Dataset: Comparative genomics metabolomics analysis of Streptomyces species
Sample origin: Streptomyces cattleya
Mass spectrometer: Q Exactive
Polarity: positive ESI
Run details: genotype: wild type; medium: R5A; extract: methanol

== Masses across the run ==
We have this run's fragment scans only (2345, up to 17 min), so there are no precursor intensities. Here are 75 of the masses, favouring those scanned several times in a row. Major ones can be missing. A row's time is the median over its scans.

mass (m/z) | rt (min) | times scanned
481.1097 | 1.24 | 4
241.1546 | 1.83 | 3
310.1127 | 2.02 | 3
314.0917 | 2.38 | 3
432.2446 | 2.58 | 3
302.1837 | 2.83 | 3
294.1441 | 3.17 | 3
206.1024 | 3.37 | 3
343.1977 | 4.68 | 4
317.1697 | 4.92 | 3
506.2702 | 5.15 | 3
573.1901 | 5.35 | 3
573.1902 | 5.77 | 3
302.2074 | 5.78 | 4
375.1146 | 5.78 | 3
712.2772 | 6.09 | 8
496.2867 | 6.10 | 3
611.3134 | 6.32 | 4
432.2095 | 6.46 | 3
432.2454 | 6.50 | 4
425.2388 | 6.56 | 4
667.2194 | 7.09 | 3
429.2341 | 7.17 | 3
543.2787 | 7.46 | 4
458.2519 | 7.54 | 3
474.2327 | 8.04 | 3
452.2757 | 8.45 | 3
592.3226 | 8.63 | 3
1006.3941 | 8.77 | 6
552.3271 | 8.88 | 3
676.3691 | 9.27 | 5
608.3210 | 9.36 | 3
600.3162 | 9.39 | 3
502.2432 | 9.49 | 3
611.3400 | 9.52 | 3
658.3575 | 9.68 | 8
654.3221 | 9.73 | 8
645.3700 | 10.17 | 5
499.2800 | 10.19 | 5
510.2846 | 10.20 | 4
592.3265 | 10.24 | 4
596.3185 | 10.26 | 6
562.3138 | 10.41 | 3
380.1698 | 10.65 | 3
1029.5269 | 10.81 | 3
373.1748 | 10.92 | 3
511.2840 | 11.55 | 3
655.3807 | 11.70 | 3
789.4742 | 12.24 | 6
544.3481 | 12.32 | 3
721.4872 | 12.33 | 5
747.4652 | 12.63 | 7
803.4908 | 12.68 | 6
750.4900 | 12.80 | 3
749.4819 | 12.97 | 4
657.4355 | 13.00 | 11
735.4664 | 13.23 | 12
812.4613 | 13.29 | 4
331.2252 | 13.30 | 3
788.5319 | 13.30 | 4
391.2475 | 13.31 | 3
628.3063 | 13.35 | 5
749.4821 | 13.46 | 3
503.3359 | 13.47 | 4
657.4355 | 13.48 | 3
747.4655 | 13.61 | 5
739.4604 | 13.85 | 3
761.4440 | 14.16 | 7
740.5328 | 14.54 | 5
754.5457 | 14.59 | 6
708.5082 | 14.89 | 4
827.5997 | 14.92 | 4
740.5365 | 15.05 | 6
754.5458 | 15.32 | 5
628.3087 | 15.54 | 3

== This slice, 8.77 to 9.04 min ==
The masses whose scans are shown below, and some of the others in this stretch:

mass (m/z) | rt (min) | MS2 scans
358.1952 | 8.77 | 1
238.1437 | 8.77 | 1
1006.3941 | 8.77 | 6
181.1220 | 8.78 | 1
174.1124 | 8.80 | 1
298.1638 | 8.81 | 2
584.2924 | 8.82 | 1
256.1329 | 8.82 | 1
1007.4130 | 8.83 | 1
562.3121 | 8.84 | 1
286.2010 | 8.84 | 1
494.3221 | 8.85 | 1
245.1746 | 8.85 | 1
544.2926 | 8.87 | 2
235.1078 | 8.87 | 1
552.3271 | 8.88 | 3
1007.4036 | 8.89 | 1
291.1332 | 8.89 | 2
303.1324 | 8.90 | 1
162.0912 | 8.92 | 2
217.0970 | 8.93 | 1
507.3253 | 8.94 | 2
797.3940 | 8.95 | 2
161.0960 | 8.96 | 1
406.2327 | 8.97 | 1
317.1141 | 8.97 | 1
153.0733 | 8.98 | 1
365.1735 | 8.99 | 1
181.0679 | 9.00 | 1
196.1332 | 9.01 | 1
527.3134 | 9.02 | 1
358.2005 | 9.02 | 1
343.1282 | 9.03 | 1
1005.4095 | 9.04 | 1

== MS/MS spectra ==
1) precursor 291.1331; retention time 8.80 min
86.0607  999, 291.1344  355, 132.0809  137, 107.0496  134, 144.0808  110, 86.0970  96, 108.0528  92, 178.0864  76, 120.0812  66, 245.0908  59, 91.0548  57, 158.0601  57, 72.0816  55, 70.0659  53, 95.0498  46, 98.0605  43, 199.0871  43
Composition C15H19N2O4+; not identified further. A better scan would help confirm this. (p = 0.94).
Assigned peaks:
- 291.1344 precursor
- 199.0871 C12H11N2O+ (loss of C3H8O3)
- 178.0864 C10H12NO2+ (loss of C5H7NO2)
- 158.0601 C10H8NO+ (loss of C5H11NO3)
- 144.0808 C10H10N+ (loss of C5H9NO4)
- 132.0809 C9H10N+ (loss of C6H9NO4)
- 120.0812 C8H10N+ (loss of C7H9NO4)
- 107.0496 C7H7O+ (loss of C8H12N2O3)
- 98.0605 C5H8NO+ (loss of C10H11NO3)
- 95.0498 C6H7O+ (loss of C9H12N2O3)
- 91.0548 C7H7+
- 86.0970 C5H12N+
- 86.0607 C4H8NO+
- 72.0816 C4H10N+
- 70.0659 C4H8N+

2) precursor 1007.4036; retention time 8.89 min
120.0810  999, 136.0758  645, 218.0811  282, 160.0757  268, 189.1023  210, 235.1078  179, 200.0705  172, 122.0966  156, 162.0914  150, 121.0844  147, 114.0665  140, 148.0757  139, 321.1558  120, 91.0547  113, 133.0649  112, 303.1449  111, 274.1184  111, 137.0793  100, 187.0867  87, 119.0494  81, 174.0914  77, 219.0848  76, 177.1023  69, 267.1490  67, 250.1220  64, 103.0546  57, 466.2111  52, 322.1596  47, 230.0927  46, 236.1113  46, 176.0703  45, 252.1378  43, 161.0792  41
Low-mass fragments fit 162.0914 C10H12NO+, 160.0757 C10H10NO+, 136.0758 C8H10NO+, 122.0966 C8H12N+, 120.0810 C8H10N+, 114.0665 C4H8N3O+, 103.0546 C8H7+, 91.0547 C7H7+. Often a marker: 136.0758 (tyrosine immonium), 120.0810 (phenylalanine immonium); isomers are possible.

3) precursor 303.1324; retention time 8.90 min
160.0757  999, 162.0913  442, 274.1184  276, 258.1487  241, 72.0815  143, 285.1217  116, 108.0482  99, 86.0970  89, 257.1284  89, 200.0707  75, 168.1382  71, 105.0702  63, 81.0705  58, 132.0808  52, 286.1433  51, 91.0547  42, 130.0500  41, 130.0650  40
Losses from the precursor: H2O to 285.1217. Low-mass fragments fit 168.1382 C10H18NO+, 162.0913 C10H12NO+, 160.0757 C10H10NO+, 132.0808 C9H10N+, 105.0702 C8H9+, 86.0970 C5H12N+, 81.0705 C6H9+.

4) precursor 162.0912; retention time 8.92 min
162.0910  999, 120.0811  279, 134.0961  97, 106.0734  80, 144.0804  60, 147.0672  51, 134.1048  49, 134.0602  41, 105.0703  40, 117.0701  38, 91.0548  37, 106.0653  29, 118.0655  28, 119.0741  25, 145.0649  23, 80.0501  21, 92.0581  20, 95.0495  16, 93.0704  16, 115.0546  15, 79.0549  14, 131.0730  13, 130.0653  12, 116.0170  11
Composition C10H12NO+; not identified further. (p = 1.00).
Assigned peaks:
- 162.0910 precursor
- 147.0672 C9H9NO+•
- 145.0649 C10H9O+ (loss of NH3)
- 144.0804 C10H10N+ (loss of H2O)
- 134.0961 C9H12N+ (loss of CO)
- 134.0602 C8H8NO+ (loss of C2H4)
- 130.0653 C9H8N+ (loss of CH4O)
- 120.0811 C8H10N+ (loss of C2H2O)
- 118.0655 C8H8N+ (loss of C2H4O)
- 117.0701 C9H9+ (loss of CH3NO)
- 115.0546 C9H7+ (loss of CH5NO)
- 106.0653 C7H8N+ (loss of C3H4O)
- 105.0703 C8H9+ (loss of C2H3NO)
- 95.0495 C6H7O+ (loss of C4H5N)
- 93.0704 C7H9+ (loss of C3H3NO)
- 91.0548 C7H7+ (loss of C3H5NO)
- 80.0501 C5H6N+ (loss of C5H6O)
- 79.0549 C6H7+ (loss of C4H5NO)

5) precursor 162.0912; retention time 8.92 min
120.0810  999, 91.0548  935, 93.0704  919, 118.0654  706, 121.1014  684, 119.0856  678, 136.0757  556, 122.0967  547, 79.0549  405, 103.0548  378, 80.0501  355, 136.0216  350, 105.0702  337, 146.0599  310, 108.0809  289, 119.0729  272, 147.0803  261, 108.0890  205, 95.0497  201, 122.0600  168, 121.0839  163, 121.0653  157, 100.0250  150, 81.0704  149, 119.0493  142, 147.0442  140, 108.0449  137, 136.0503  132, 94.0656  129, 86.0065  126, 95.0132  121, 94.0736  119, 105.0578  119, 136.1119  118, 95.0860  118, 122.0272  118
Likely formula C10H11NO ([M+H]+, ion C10H12NO+). (p = 0.82).
Structure candidates for C10H11NO [M+H]+, most likely first:
- 2,5,6-trimethyl-1,3-benzoxazole, Cc1nc2cc(C)c(C)cc2o1 (0.14)
- other (0.86)
Assigned peaks:
- 146.0599 C9H8NO+ (loss of CH4)
- 136.0757 C8H10NO+ (loss of C2H2)
- 122.0600 C7H8NO+ (loss of C3H4)
- 121.0653 C8H9O+ (loss of C2H3N)
- 120.0810 C8H10N+ (loss of C2H2O)
- 119.0856 C9H11+ (loss of HNCO)
- 119.0729 C8H9N+•
- 119.0493 C8H7O+ (loss of C2H5N)
- 118.0654 C8H8N+ (loss of C2H4O)
- 108.0809 C7H10N+ (loss of C3H2O)
- 108.0449 C6H6NO+ (loss of C4H6)
- 105.0702 C8H9+ (loss of C2H3NO)
- 103.0548 C8H7+ (loss of C2H5NO)
- 95.0860 C7H11+ (loss of C3HNO)
- 95.0497 C6H7O+ (loss of C4H5N)
- 94.0656 C6H8N+ (loss of C4H4O)
- 93.0704 C7H9+ (loss of C3H3NO)
- 91.0548 C7H7+ (loss of C3H5NO)
- 81.0704 C6H9+ (loss of C4H3NO)
- 80.0501 C5H6N+ (loss of C5H6O)
- 79.0549 C6H7+ (loss of C4H5NO)

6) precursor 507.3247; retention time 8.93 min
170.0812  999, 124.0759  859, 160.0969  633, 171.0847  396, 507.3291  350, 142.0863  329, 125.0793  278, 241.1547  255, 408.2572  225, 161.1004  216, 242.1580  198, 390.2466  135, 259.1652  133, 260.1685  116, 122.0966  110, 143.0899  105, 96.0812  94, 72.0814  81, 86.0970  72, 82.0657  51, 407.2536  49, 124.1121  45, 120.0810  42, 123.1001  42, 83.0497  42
Low-mass fragments fit 170.0812 C8H12NO3+, 160.0969 C7H14NO3+, 142.0863 C7H12NO2+, 124.0759 C7H10NO+, 122.0966 C8H12N+, 96.0812 C6H10N+, 86.0970 C5H12N+, 82.0657 C5H8N+. Tentative formulas, best first: C28H47N2O4S+ 0.37.

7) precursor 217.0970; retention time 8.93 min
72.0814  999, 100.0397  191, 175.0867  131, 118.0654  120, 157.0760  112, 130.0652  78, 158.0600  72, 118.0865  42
Likely formula C12H12N2O2 ([M+H]+, ion C12H13N2O2+).

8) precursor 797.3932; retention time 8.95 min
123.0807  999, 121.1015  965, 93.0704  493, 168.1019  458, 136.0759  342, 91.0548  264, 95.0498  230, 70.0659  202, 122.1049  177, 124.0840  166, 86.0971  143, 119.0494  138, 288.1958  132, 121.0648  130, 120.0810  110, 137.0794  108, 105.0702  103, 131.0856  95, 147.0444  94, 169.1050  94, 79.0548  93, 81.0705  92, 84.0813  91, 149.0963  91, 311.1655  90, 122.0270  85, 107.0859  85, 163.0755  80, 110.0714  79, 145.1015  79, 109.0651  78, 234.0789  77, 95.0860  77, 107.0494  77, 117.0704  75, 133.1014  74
Low-mass fragments fit 149.0963 C10H13O+, 145.1015 C11H13+, 136.0759 C8H10NO+, 133.1014 C10H13+, 131.0856 C10H11+, 123.0807 C8H11O+, 121.1015 C9H13+, 121.0648 C8H9O+, 120.0810 C8H10N+, 117.0704 C9H9+, 110.0714 C5H8N3+, 109.0651 C7H9O+, 107.0859 C8H11+, 107.0494 C7H7O+, 105.0702 C8H9+, 95.0860 C7H11+, 95.0498 C6H7O+, 93.0704 C7H9+, 91.0548 C7H7+, 84.0813 C5H10N+, 81.0705 C6H9+, 79.0548 C6H7+. Often a marker: 136.0759 (tyrosine immonium), 91.0548 (benzyl or tropylium); isomers are possible.

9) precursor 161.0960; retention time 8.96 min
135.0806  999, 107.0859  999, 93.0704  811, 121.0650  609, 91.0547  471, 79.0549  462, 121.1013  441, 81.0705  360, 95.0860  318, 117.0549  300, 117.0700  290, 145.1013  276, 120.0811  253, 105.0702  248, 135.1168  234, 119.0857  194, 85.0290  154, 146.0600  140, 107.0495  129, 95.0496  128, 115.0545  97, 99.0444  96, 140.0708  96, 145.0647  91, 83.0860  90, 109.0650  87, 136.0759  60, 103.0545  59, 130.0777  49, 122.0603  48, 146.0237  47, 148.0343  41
Losses from the precursor: C2H2O to 119.0857. Tentative formulas, best first: C11H13O+ 0.82. If C11H13O+: fragments: 145.0647 C10H9O+, 135.0806 C9H11O+, 121.0650 C8H9O+, 119.0857 C9H11+, 117.0700 C9H9+, 115.0545 C9H7+, 109.0650 C7H9O+, 107.0859 C8H11+, 107.0495 C7H7O+, 105.0702 C8H9+, 103.0545 C8H7+, 95.0860 C7H11+, 95.0496 C6H7O+, 93.0704 C7H9+, 91.0547 C7H7+, 81.0705 C6H9+, 79.0549 C6H7+.

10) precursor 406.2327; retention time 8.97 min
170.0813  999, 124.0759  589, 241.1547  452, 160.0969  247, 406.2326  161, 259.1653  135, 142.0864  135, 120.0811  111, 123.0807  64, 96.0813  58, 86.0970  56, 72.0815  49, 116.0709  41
Low-mass fragments fit 170.0813 C8H12NO3+, 160.0969 C7H14NO3+, 142.0864 C7H12NO2+, 124.0759 C7H10NO+, 123.0807 C8H11O+, 120.0811 C8H10N+, 96.0813 C6H10N+, 86.0970 C5H12N+.

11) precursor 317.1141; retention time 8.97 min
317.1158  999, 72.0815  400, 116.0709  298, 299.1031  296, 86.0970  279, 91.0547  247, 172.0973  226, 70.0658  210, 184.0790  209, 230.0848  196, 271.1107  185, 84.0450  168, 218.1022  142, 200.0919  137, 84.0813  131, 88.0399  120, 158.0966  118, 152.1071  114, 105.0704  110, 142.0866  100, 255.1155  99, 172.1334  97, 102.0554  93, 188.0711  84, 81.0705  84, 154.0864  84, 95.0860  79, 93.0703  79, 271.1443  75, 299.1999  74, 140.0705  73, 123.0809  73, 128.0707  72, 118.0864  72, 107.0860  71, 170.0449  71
Losses from the precursor: H2O to 299.1031, C5H7NO3 to 188.0711. Low-mass fragments fit 170.0449 C7H8NO4+, 158.0966 C11H12N+, 154.0864 C8H12NO2+, 152.1071 C9H14NO+, 142.0866 C7H12NO2+, 140.0705 C7H10NO2+, 128.0707 C6H10NO2+, 123.0809 C8H11O+, 118.0864 C5H12NO2+, 116.0709 C5H10NO2+, 107.0860 C8H11+, 105.0704 C8H9+, 102.0554 C4H8NO2+, 95.0860 C7H11+, 93.0703 C7H9+, 91.0547 C7H7+, 88.0399 C3H6NO2+, 86.0970 C5H12N+, 84.0813 C5H10N+, 84.0450 C4H6NO+. Often a marker: 91.0547 (benzyl or tropylium), 86.0970 (leucine or isoleucine immonium), 84.0813 (lysine or pipecolate immonium); isomers are possible.

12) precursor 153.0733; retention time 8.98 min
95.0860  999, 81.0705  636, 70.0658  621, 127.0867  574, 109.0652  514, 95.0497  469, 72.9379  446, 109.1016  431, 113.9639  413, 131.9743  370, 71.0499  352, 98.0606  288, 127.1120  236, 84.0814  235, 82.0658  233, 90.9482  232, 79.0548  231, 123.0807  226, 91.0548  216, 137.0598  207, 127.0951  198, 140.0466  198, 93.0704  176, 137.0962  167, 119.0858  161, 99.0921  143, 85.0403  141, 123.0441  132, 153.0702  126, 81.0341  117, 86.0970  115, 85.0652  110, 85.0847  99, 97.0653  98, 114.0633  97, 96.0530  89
Losses from the precursor: H2S to 119.0858. Low-mass fragments fit 119.0858 C9H11+, 95.0860 C7H11+, 93.0704 C7H9+, 91.0548 C7H7+, 81.0705 C6H9+, 79.0548 C6H7+. Often a marker: 91.0548 (benzyl or tropylium); isomers are possible.

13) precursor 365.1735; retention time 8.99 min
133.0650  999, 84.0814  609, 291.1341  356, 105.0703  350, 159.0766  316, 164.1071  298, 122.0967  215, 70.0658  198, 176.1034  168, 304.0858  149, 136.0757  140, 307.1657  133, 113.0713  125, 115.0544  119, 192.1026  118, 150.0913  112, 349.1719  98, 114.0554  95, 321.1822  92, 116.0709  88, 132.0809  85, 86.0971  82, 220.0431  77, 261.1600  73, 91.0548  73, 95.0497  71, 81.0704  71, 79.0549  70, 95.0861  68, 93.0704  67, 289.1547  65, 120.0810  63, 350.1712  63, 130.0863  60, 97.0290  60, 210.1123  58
Low-mass fragments fit 164.1071 C10H14NO+, 159.0766 C6H11N2O3+, 150.0913 C9H12NO+, 136.0757 C8H10NO+, 132.0809 C9H10N+, 130.0863 C6H12NO2+, 122.0967 C8H12N+, 120.0810 C8H10N+, 116.0709 C5H10NO2+, 115.0544 C9H7+, 114.0554 C5H8NO2+, 113.0713 C5H9N2O+, 105.0703 C8H9+, 97.0290 C5H5O2+, 95.0861 C7H11+, 95.0497 C6H7O+, 93.0704 C7H9+, 91.0548 C7H7+, 84.0814 C5H10N+, 81.0704 C6H9+. Often a marker: 84.0814 (lysine or pipecolate immonium); isomers are possible.

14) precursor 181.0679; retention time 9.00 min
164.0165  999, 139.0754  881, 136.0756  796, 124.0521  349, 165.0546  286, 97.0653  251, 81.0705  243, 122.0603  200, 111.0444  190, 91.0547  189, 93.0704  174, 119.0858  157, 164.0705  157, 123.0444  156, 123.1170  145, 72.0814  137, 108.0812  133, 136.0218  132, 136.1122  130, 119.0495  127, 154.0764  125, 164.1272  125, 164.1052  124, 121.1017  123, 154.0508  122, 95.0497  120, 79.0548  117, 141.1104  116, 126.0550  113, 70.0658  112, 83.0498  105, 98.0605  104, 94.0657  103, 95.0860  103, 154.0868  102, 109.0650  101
Low-mass fragments fit 121.1017 C9H13+, 119.0858 C9H11+, 109.0650 C7H9O+, 108.0812 C7H10N+, 97.0653 C6H9O+, 95.0860 C7H11+, 95.0497 C6H7O+, 93.0704 C7H9+, 91.0547 C7H7+, 81.0705 C6H9+, 79.0548 C6H7+. Often a marker: 91.0547 (benzyl or tropylium); isomers are possible.

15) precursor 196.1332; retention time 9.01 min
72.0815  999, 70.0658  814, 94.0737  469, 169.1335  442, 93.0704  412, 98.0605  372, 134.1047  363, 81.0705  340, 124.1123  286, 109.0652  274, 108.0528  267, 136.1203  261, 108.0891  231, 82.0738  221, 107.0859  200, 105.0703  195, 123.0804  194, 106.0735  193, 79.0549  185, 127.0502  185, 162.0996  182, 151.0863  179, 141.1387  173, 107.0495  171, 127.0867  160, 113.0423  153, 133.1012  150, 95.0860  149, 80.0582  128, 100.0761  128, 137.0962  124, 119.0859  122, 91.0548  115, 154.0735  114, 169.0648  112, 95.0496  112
Composition C11H18NO2+; not identified further. (p = 0.98).
Assigned peaks:
- 137.0962 C9H13O+ (loss of C2H5NO)
- 133.1012 C10H13+ (loss of CH5NO2)
- 124.1123 C8H14N+ (loss of C3H4O2)
- 123.0804 C8H11O+ (loss of C3H7NO)
- 119.0859 C9H11+ (loss of C2H7NO2)
- 109.0652 C7H9O+ (loss of C4H9NO)
- 107.0859 C8H11+ (loss of C3H7NO2)
- 107.0495 C7H7O+ (loss of C4H11NO)
- 105.0703 C8H9+ (loss of C3H9NO2)
- 100.0761 C5H10NO+ (loss of C6H8O)
- 98.0605 C5H8NO+ (loss of C6H10O)
- 95.0860 C7H11+ (loss of C4H7NO2)
- 95.0496 C6H7O+ (loss of C5H11NO)
- 93.0704 C7H9+ (loss of C4H9NO2)
- 91.0548 C7H7+ (loss of C4H11NO2)
- 81.0705 C6H9+ (loss of C5H9NO2)
- 79.0549 C6H7+ (loss of C5H11NO2)
- 72.0815 C4H10N+ (loss of C7H8O2)
- 70.0658 C4H8N+ (loss of C7H10O2)

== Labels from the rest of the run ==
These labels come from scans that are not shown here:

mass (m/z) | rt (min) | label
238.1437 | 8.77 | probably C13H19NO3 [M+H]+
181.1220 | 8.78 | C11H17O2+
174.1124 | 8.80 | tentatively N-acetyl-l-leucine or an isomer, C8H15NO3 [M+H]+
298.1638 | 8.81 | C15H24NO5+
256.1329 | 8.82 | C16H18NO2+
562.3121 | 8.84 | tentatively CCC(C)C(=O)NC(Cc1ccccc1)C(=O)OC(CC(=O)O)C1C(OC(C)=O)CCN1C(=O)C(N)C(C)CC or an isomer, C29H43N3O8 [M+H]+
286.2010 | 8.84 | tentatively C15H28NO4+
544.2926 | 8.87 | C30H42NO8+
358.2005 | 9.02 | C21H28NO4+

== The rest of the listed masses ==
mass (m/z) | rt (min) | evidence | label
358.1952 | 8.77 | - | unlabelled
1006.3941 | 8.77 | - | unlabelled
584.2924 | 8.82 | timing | probably [M+Na]+ of the molecule that gives 562.3121 (C29H43N3O8)
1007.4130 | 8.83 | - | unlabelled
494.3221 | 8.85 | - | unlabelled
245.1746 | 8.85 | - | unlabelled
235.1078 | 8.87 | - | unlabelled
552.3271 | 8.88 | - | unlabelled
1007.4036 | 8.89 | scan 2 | unlabelled
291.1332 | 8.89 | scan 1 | probably C15H19N2O4+
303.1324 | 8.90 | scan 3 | unlabelled
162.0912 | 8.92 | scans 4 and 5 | probably C10H11NO [M+H]+
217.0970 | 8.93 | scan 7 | probably C12H12N2O2 [M+H]+
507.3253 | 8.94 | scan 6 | unlabelled
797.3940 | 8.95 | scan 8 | unlabelled
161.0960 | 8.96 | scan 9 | unlabelled
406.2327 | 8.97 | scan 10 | unlabelled
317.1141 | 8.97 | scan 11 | unlabelled
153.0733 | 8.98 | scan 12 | unlabelled
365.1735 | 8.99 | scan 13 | unlabelled
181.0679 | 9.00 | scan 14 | unlabelled
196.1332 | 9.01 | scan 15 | C11H18NO2+
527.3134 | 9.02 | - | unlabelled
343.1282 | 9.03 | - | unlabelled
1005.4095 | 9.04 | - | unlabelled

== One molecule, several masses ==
- At 8.84 min, 2 masses probably come from one molecule, tentatively CCC(C)C(=O)NC(Cc1ccccc1)C(=O)OC(CC(=O)O)C1C(OC(C)=O)CCN1C(=O)C(N)C(C)CC or an isomer (C29H43N3O8): 562.3121 [M+H]+ and 584.2924 [M+Na]+.